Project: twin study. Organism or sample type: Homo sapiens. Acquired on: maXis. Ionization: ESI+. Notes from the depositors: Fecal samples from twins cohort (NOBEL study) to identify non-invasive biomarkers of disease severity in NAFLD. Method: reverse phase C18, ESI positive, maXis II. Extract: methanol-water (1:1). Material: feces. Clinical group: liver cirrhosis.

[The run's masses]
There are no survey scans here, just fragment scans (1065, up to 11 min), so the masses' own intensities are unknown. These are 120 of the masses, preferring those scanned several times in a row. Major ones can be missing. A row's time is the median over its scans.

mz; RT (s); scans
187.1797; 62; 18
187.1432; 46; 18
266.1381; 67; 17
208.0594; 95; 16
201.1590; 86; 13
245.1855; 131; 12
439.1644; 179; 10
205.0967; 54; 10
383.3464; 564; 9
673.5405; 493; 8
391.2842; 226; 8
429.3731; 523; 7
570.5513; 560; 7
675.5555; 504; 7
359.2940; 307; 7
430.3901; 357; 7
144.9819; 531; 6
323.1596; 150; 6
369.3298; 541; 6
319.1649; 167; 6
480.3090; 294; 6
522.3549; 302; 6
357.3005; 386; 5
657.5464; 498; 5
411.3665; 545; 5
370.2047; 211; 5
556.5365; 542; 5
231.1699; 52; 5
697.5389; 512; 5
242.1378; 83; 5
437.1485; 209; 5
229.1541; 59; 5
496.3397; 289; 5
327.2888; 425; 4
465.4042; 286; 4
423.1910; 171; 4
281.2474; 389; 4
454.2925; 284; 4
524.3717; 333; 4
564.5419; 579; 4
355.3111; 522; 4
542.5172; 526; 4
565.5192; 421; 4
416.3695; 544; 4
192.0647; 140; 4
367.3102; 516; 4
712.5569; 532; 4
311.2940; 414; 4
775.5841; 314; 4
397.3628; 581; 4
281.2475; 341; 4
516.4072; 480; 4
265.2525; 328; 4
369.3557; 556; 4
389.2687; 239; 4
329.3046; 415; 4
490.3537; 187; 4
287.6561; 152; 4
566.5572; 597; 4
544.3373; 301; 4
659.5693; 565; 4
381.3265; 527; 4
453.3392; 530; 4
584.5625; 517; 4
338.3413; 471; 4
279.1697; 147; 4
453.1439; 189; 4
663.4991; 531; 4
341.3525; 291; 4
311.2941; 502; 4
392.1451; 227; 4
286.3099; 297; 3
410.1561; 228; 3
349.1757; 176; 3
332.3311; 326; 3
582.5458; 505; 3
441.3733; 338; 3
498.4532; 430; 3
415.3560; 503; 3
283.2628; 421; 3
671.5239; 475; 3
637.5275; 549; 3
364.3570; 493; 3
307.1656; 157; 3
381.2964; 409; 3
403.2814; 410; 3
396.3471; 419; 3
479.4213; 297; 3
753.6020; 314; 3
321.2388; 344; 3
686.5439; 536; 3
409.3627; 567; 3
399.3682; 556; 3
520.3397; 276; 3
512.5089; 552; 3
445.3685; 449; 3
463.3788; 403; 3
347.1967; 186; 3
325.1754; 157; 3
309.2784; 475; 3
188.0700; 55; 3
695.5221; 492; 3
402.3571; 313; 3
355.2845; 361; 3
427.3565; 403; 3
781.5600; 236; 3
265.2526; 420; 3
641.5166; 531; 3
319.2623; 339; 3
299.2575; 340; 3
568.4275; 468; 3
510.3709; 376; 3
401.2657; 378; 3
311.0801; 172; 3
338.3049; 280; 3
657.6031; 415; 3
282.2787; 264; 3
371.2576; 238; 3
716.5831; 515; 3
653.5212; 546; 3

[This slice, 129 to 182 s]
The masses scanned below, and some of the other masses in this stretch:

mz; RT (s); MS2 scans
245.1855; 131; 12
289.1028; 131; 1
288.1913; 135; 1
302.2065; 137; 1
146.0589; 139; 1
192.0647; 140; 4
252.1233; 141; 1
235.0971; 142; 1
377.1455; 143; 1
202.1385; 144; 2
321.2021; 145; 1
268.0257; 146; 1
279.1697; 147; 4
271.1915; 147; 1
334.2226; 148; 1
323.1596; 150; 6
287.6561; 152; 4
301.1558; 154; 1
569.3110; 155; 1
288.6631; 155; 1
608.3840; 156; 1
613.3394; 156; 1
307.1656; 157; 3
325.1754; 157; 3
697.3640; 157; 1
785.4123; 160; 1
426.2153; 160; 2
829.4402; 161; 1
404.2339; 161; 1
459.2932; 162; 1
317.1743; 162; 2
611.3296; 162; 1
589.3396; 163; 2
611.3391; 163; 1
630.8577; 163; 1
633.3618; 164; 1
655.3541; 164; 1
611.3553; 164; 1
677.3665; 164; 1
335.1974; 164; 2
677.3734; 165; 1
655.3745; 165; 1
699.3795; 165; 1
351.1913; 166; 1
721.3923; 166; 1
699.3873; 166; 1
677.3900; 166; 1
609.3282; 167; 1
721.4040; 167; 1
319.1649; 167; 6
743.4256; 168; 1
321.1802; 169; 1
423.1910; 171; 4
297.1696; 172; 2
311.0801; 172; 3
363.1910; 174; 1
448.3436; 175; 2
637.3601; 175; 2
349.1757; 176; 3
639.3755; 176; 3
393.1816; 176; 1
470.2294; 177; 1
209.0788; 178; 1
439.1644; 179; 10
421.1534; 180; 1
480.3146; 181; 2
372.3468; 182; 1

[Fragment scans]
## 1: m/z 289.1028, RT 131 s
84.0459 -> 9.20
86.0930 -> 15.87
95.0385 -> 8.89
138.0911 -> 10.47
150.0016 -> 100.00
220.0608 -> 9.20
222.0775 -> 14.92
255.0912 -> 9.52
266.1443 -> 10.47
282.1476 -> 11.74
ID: No confident match or formula.

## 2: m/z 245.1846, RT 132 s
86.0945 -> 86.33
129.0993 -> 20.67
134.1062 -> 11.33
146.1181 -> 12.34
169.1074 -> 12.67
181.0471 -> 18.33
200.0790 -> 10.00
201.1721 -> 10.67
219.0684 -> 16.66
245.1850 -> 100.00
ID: Tentative composition C12H25N2O3+.

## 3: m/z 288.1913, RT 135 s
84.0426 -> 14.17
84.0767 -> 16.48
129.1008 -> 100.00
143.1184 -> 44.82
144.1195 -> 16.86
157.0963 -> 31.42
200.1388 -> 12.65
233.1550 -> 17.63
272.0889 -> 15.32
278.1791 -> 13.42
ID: Ion C13H26N3O4+, likely [M+H]+ of C13H25N3O4; structure open. This scan alone may not settle the call. Confidence 0.74.
Peak assignments:
129.1008 = C6H13N2O+
157.0963 = C7H13N2O2+
200.1388 = C9H18N3O2+ loss of C4H8O2
Ranked candidates for C13H25N3O4 [M+H]+:
14% Gly-Val-Ile, CCC(C)C(NC(=O)C(NC(=O)CN)C(C)C)C(=O)O
9% Gly-Val-Leu, CC(C)CC(NC(=O)C(NC(=O)CN)C(C)C)C(=O)O
77% none of these

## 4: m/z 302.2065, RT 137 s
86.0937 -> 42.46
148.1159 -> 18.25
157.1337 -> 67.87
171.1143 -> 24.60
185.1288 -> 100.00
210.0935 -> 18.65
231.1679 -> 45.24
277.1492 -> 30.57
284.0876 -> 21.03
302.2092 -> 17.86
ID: The ion is C14H28N3O4+. This scan alone may not settle the call.

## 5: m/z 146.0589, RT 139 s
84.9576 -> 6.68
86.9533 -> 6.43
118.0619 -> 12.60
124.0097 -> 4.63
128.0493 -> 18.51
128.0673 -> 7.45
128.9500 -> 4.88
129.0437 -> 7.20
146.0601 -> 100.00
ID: Tentative composition C9H8NO+. This scan alone may not settle the call.

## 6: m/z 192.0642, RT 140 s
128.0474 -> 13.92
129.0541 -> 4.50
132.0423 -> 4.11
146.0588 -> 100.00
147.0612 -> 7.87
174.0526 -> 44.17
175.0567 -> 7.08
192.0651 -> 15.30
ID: [M+H]+ of C10H9NO3; best candidate, uncertain: (2-oxo-2,3-dihydro-1H-indol-3-yl)acetic acid, O=C(O)CC1C(O)=Nc2ccccc21. This scan alone may not settle the call. Confidence 0.55.
Peak assignments:
146.0588 = C9H8NO+ loss of CH2O2
192.0651 = precursor
Ranked candidates for C10H9NO3 [M+H]+:
55% (2-oxo-2,3-dihydro-1H-indol-3-yl)acetic acid, O=C(O)CC1C(O)=Nc2ccccc21
4% 5-hydroxyindole-3-acetic acid, O=C(O)Cc1c[nH]c2ccc(O)cc12
41% none of these

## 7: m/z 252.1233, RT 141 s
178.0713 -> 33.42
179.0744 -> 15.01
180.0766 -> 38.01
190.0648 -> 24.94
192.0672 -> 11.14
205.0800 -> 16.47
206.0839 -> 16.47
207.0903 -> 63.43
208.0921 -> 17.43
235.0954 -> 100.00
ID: Tentative composition C14H14N5+. This ion alone may not settle the call.

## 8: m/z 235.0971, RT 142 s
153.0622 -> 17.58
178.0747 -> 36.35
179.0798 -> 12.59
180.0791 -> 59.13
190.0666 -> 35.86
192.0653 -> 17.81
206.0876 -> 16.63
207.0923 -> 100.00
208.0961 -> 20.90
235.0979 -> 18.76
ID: Tentative composition C14H11N4+. This scan alone may not settle the call.

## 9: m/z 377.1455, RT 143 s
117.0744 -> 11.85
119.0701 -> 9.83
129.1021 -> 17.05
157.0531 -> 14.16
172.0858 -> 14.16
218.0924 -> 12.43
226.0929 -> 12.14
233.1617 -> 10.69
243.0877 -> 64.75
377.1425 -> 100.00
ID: [M+H]+ of C17H20N4O6; best candidate, uncertain: Riboflavin, Cc1cc2nc3c(=O)[nH]c(=O)nc-3n(CC(O)C(O)C(O)CO)c2cc1C. Confidence 0.58. Class: Pteridines and derivatives.
Peak assignments:
119.0701 = C5H11O3+
129.1021 = C6H13N2O+
172.0858 = C10H10N3+
218.0924 = C13H14O3+•
226.0929 = C10H14N2O4+•
243.0877 = C14H13NO3+•
377.1425 = precursor
Ranked candidates for C17H20N4O6 [M+H]+:
58% Riboflavin, Cc1cc2nc3c(=O)[nH]c(=O)nc-3n(CC(O)C(O)C(O)CO)c2cc1C
9% Cc1ccc2c(nc3c(=O)[nH]c(=O)nc-3n2CC(O)C(O)C(O)CO)c1C
33% none of these

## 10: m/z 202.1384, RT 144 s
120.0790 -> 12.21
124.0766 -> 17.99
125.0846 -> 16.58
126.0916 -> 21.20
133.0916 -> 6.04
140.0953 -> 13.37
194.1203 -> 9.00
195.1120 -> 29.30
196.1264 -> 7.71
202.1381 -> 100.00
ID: No confident match or formula.

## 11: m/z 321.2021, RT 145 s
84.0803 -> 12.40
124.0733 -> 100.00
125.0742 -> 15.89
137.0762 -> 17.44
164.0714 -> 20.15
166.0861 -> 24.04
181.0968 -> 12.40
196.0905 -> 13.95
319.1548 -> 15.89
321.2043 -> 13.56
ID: Fragments with one fitting formula: 84.0803 C5H10N+.

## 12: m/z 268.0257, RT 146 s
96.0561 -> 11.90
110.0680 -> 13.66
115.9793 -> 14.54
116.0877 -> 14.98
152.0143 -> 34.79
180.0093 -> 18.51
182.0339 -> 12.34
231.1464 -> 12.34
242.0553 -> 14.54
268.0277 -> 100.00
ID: Unknown.

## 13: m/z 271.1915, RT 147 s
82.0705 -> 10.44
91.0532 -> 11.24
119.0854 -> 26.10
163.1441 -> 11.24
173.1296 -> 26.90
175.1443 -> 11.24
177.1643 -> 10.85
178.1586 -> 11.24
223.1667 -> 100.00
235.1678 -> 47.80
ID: Formula candidates: C15H27O4+, score 0.50. If right, neutral C15H26O4, [M+H]+. Assuming C15H27O4+: assigned product ions: 235.1678 C15H23O2+, 223.1667 C14H23O2+, 119.0854 C9H11+, 91.0532 C7H7+.

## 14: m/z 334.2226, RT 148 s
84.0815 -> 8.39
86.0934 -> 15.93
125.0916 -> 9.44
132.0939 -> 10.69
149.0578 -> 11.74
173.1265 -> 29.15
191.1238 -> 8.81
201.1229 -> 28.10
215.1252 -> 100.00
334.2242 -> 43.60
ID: Unknown.

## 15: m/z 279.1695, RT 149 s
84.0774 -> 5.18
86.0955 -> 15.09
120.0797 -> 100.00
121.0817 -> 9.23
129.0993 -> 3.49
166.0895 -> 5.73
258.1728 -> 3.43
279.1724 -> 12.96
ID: Ion C15H23N2O3+, likely [M+H]+ of C15H22N2O3; structure open. Confidence 0.82. Class: Carboxylic acids and derivatives. This scan alone may not settle the call.
Peak assignments:
86.0955 = C5H12N+
120.0797 = C8H10N+

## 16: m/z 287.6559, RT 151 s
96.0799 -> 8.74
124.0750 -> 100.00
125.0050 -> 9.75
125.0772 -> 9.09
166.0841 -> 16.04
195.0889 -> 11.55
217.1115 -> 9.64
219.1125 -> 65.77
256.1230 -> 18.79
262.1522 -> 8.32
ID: No confident match or formula.

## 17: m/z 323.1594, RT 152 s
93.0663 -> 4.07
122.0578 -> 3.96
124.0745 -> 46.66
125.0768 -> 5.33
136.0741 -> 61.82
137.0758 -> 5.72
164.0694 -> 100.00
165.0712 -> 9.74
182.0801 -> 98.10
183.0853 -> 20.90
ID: Tentative composition C16H23N2O5+. Confidence 0.51.
Peak assignments:
124.0745 = C7H10NO+
136.0741 = C8H10NO+
164.0694 = C9H10NO2+
182.0801 = C9H12NO3+

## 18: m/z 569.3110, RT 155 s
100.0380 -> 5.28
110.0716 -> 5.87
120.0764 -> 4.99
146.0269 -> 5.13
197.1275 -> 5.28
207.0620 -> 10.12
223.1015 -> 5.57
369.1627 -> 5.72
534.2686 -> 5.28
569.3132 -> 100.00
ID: Tentative composition C24H50NaO13+. This ion alone may not settle the call.

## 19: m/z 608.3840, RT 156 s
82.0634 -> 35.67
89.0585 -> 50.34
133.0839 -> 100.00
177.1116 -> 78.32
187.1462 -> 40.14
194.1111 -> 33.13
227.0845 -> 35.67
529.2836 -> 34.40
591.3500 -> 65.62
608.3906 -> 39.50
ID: The ion is C26H58NO14+. This scan alone may not settle the call.

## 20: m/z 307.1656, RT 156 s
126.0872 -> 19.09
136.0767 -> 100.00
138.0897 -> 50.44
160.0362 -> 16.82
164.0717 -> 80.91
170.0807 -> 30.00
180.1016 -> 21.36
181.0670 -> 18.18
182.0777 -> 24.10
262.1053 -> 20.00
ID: Tentative composition C16H23N2O4+. This scan alone may not settle the call.

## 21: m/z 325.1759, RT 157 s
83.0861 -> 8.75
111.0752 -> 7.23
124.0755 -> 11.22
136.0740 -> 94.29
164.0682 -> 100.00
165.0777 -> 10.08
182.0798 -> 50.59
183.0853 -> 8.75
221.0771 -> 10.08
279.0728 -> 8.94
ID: Tentative composition C16H25N2O5+. This scan alone may not settle the call. Confidence 0.71.
Peak assignments:
124.0755 = C7H10NO+
136.0740 = C8H10NO+
165.0777 = C9H11NO2+•
182.0798 = C9H12NO3+

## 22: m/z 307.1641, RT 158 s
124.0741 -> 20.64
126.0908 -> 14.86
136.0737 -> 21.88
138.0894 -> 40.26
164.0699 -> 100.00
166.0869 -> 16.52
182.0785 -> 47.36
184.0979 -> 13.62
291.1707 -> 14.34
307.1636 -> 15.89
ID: Ion C16H23N2O4+, likely [M+H]+ of C16H22N2O4; structure open. This scan alone may not settle the call. Confidence 0.75.
Peak assignments:
124.0741 = C7H10NO+
126.0908 = C7H12NO+
138.0894 = C8H12NO+
164.0699 = C9H10NO2+
184.0979 = C12H12N2+•
307.1636 = precursor

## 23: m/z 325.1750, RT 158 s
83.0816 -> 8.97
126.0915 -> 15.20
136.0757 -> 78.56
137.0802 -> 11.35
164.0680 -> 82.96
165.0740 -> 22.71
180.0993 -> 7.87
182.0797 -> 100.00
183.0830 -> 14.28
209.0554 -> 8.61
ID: Tentative composition C16H25N2O5+. This scan alone may not settle the call. Confidence 0.71.
Peak assignments:
136.0757 = C8H10NO+
182.0797 = C9H12NO3+
209.0554 = C9H9N2O4+

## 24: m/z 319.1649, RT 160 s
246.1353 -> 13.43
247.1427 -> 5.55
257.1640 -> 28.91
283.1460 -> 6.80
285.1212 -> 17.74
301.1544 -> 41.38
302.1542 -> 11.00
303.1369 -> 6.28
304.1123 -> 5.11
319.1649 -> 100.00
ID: Tentative composition C17H23N2O4+.

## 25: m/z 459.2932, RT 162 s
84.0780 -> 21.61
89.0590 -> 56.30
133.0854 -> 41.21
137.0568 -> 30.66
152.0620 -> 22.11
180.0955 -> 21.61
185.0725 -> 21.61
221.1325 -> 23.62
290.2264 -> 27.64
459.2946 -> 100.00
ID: Fragments with one fitting formula: 133.0854 C6H13O3+, 89.0590 C4H9O2+. Commonly read as 133.0854 (polyethylene glycol unit), 89.0590 (polyethylene glycol unit), though other structures fit.

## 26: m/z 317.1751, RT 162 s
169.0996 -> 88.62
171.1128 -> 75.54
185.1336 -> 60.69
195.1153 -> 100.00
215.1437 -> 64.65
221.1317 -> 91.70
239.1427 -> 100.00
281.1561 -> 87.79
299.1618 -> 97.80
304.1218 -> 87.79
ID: Formula candidates: C19H25O4+, score 0.75. If right, neutral C19H24O4, [M+H]+. Assuming C19H25O4+: assigned product ions: 299.1618 C19H23O3+, 239.1427 C17H19O+, 221.1317 C17H17+, 195.1153 C15H15+, 169.0996 C13H13+. Losses from the precursor: H2O to 299.1618, C5H8O4 to 185.1336.

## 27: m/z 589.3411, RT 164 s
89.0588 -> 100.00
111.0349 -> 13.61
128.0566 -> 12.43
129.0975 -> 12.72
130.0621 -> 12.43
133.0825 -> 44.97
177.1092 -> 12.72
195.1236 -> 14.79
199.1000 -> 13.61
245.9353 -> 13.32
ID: Fragments with one fitting formula: 89.0588 C4H9O2+. Commonly read as 89.0588 (polyethylene glycol unit), though other structures fit.

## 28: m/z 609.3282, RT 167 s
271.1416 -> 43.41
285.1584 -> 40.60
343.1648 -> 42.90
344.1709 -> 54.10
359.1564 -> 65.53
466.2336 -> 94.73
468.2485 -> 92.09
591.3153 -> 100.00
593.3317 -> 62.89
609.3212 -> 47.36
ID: Ion C33H45N4O7+, likely [M+H]+ of C33H44N4O7; structure open. Confidence 0.91. Class: Tetrapyrroles and derivatives.
Peak assignments:
271.1416 = C16H19N2O2+
285.1584 = C17H21N2O2+
344.1709 = C19H24N2O4+•
359.1564 = C19H23N2O5+
466.2336 = C31H32NO3+
591.3153 = C33H43N4O6+ loss of H2O
609.3212 = precursor

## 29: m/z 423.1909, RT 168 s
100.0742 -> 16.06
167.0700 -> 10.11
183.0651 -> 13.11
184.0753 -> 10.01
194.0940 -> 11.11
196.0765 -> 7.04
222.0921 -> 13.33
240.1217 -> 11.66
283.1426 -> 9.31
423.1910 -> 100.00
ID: Fragments with one fitting formula: 167.0700 C9H11O3+.

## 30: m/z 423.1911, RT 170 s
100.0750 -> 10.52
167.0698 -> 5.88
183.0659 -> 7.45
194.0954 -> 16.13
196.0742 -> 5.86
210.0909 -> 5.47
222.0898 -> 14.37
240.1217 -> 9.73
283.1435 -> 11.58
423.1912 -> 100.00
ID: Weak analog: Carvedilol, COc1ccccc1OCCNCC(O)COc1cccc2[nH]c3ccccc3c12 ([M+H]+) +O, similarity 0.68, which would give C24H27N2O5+. Fragments with one fitting formula: 167.0698 C9H11O3+.

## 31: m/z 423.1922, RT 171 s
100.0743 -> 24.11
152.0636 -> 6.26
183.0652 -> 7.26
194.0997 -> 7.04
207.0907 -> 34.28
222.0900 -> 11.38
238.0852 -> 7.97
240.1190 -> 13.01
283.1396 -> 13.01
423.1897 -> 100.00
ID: Tentatively COc1cc(O)ccc1OCCNCC(O)COc1cccc2[nH]c3ccccc3c12 or a related isomer (C24H26N2O5, [M+H]+). Confidence 0.52. Class: Indoles and derivatives.
Peak assignments:
100.0743 = C5H10NO+
207.0907 = C14H11N2+
222.0900 = C15H12NO+
238.0852 = C15H12NO2+
283.1396 = C14H21NO5+•
423.1897 = precursor

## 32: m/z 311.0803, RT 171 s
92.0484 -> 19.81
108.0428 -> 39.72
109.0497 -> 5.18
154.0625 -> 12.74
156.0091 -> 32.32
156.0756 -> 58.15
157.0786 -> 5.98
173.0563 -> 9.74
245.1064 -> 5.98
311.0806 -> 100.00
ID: [M+H]+ of C12H14N4O4S, probably Sulfadimethoxine, COc1cc(NS(=O)(=O)c2ccc(N)cc2)nc(OC)n1. Confidence 0.77. Class: Benzene and substituted derivatives.
Peak assignments:
92.0484 = C6H6N+ (piece *c1ccc(N)cc1)
108.0428 = C6H6NO+
156.0091 = C4H4N4OS+•
156.0756 = C6H10N3O2+ (piece *Nc1cc(OC)nc(OC)n1)
173.0563 = C9H7N3O+•
311.0806 = precursor
Ranked candidates for C12H14N4O4S [M+H]+:
77% Sulfadimethoxine, COc1cc(NS(=O)(=O)c2ccc(N)cc2)nc(OC)n1
9% sulphamoprine, COc1cc(OC)nc(NS(=O)(=O)c2ccc(N)cc2)n1
5% Sulfadoxine, COc1ncnc(NS(=O)(=O)c2ccc(N)cc2)c1OC
9% none of these

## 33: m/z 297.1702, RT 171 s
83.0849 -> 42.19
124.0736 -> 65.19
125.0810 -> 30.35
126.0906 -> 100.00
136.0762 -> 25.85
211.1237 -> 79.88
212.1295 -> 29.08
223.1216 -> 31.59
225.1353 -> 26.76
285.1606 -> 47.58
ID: Ion C17H21N4O+, likely [M+H]+ of C17H20N4O; structure open. This scan alone may not settle the call. Confidence 0.78.
Peak assignments:
83.0849 = C6H11+
124.0736 = C5H8N4+•
125.0810 = C5H9N4+
126.0906 = C7H12NO+
223.1216 = C15H15N2+ loss of C2H6N2O
Ranked candidates for C17H20N4O [M+H]+:
33% Vapitadine, NC(=O)c1cnc2n1CCc1ccccc1C21CCNCC1
67% none of these

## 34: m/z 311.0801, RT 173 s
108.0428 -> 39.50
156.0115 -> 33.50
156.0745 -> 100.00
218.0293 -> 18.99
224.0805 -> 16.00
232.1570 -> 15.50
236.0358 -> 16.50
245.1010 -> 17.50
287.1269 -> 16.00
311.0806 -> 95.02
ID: The ion is C12H15N4O4S+.

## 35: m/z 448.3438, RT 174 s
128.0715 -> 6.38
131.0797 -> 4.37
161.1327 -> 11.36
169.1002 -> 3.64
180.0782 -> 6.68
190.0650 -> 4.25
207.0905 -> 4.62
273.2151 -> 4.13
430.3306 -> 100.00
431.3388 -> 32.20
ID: Tentative composition C27H46NO4+. This scan alone may not settle the call. Confidence 0.84.
Peak assignments:
430.3306 = C27H44NO3+ loss of H2O
431.3388 = C27H45NO3+•

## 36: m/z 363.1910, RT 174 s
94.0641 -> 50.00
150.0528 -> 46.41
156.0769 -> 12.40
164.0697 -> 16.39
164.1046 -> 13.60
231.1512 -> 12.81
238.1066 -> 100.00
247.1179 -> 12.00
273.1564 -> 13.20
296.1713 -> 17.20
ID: Fragments with one fitting formula: 94.0641 C6H8N+.

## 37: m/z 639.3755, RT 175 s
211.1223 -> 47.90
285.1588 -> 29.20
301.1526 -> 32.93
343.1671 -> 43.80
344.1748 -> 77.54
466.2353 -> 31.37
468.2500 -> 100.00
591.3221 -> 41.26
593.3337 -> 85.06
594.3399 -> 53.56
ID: Ion C35H51N4O7+, likely [M+H]+ of C35H50N4O7; structure open. Confidence 0.74.
Peak assignments:
211.1223 = C14H15N2+
285.1588 = C17H21N2O2+
301.1526 = C17H21N2O3+
343.1671 = C24H23O2+
468.2500 = C28H36O6+•

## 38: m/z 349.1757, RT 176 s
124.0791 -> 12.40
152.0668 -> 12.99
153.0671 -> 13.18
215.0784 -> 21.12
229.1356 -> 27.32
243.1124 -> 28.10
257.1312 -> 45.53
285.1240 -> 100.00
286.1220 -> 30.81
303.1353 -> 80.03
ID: Tentative composition C18H25N2O5+. This scan alone may not settle the call.

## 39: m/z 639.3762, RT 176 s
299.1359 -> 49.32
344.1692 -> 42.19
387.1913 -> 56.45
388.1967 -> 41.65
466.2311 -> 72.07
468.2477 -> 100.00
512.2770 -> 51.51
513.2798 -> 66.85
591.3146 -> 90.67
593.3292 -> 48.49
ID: Ion C35H51N4O7+, likely [M+H]+ of C35H50N4O7; structure open. This scan alone may not settle the call. Confidence 0.72.
Peak assignments:
299.1359 = C17H19N2O3+
344.1692 = C16H26NO7+
388.1967 = C21H28N2O5+•
466.2311 = C26H32N3O5+
468.2477 = C26H34N3O5+
512.2770 = C33H38NO4+
513.2798 = C30H41O7+
591.3146 = C33H43N4O6+
593.3292 = C33H45N4O6+ loss of C2H6O

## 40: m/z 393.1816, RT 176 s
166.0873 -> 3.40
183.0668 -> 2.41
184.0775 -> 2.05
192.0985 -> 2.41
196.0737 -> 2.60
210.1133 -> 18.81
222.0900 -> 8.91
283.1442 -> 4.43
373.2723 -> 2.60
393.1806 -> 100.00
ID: Ion C23H25N2O4+, likely [M+H]+ of C23H24N2O4; structure open. Confidence 0.97. Class: Indoles and derivatives.
Peak assignments:
183.0668 = C12H9NO+•
196.0737 = C13H10NO+
210.1133 = C14H14N2+•
222.0900 = C15H12NO+
393.1806 = precursor
Ranked candidates for C23H24N2O4 [M+H]+:
47% Oc1ccccc1OCCNCC(O)COc1cccc2[nH]c3ccccc3c12
4% Oc1ccccc1OCCNCC(O)COc1cccc2c1[nH]c1ccccc12
49% none of these

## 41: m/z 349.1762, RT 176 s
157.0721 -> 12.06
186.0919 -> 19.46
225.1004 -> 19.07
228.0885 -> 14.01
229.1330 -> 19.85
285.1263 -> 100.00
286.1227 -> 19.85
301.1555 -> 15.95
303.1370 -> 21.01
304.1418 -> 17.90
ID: Tentative composition C18H25N2O5+. This scan alone may not settle the call.

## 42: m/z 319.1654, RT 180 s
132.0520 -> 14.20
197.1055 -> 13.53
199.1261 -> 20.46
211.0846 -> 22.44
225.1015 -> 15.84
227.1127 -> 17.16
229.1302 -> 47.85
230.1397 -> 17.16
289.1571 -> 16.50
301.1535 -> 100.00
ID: Ion C17H23N2O4+, likely [M+H]+ of C17H22N2O4; structure open. This scan alone may not settle the call. Confidence 0.77.
Peak assignments:
197.1055 = C13H13N2+
225.1015 = C14H13N2O+
227.1127 = C11H17NO4+•
230.1397 = C14H18N2O+•
301.1535 = C17H21N2O3+ loss of H2O

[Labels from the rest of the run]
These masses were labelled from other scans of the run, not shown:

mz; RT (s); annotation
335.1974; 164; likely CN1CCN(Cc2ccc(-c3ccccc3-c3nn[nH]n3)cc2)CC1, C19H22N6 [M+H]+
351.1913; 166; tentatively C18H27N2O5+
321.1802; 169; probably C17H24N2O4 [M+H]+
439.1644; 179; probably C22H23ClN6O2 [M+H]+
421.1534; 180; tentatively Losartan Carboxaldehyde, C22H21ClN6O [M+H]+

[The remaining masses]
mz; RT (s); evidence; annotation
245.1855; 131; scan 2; tentatively C12H25N2O3+
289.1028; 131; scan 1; no label
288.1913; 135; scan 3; probably C13H25N3O4 [M+H]+
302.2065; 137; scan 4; probably C14H28N3O4+
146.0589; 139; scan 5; tentatively C9H8NO+
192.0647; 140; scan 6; tentatively (2-oxo-2,3-dihydro-1H-indol-3-yl)acetic acid, C10H9NO3 [M+H]+
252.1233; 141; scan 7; tentatively C14H14N5+
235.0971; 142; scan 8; tentatively C14H11N4+
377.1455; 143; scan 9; tentatively Riboflavin, C17H20N4O6 [M+H]+
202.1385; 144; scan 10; no label
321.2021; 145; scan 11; no label
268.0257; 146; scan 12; no label
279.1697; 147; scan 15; probably C15H22N2O3 [M+H]+
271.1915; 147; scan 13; no label
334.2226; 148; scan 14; no label
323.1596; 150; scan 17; tentatively C16H23N2O5+
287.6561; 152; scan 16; no label
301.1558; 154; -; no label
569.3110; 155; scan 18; tentatively C24H50NaO13+
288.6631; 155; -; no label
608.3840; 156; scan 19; probably C26H58NO14+
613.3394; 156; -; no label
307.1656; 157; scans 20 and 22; probably C16H22N2O4 [M+H]+
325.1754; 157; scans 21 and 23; tentatively C16H25N2O5+
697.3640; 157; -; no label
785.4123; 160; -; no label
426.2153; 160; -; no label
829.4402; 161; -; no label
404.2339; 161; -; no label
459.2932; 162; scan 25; no label
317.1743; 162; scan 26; no label
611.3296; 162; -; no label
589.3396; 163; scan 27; no label
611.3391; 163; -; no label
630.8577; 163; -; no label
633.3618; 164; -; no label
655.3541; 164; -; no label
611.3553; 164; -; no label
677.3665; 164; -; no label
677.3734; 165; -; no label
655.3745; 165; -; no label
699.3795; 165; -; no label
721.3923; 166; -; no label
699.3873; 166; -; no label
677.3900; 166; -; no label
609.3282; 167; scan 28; probably C33H44N4O7 [M+H]+
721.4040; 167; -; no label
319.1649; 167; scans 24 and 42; probably C17H22N2O4 [M+H]+
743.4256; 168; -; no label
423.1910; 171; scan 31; tentatively COc1cc(O)ccc1OCCNCC(O)COc1cccc2[nH]c3ccccc3c12 or an isomer, C24H26N2O5 [M+H]+
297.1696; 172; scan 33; probably C17H20N4O [M+H]+
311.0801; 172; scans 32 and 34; likely Sulfadimethoxine, C12H14N4O4S [M+H]+, often an added standard
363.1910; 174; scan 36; no label
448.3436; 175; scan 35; tentatively C27H46NO4+
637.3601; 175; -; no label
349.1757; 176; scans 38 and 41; tentatively C18H25N2O5+
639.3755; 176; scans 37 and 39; probably C35H50N4O7 [M+H]+
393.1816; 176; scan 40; probably C23H24N2O4 [M+H]+
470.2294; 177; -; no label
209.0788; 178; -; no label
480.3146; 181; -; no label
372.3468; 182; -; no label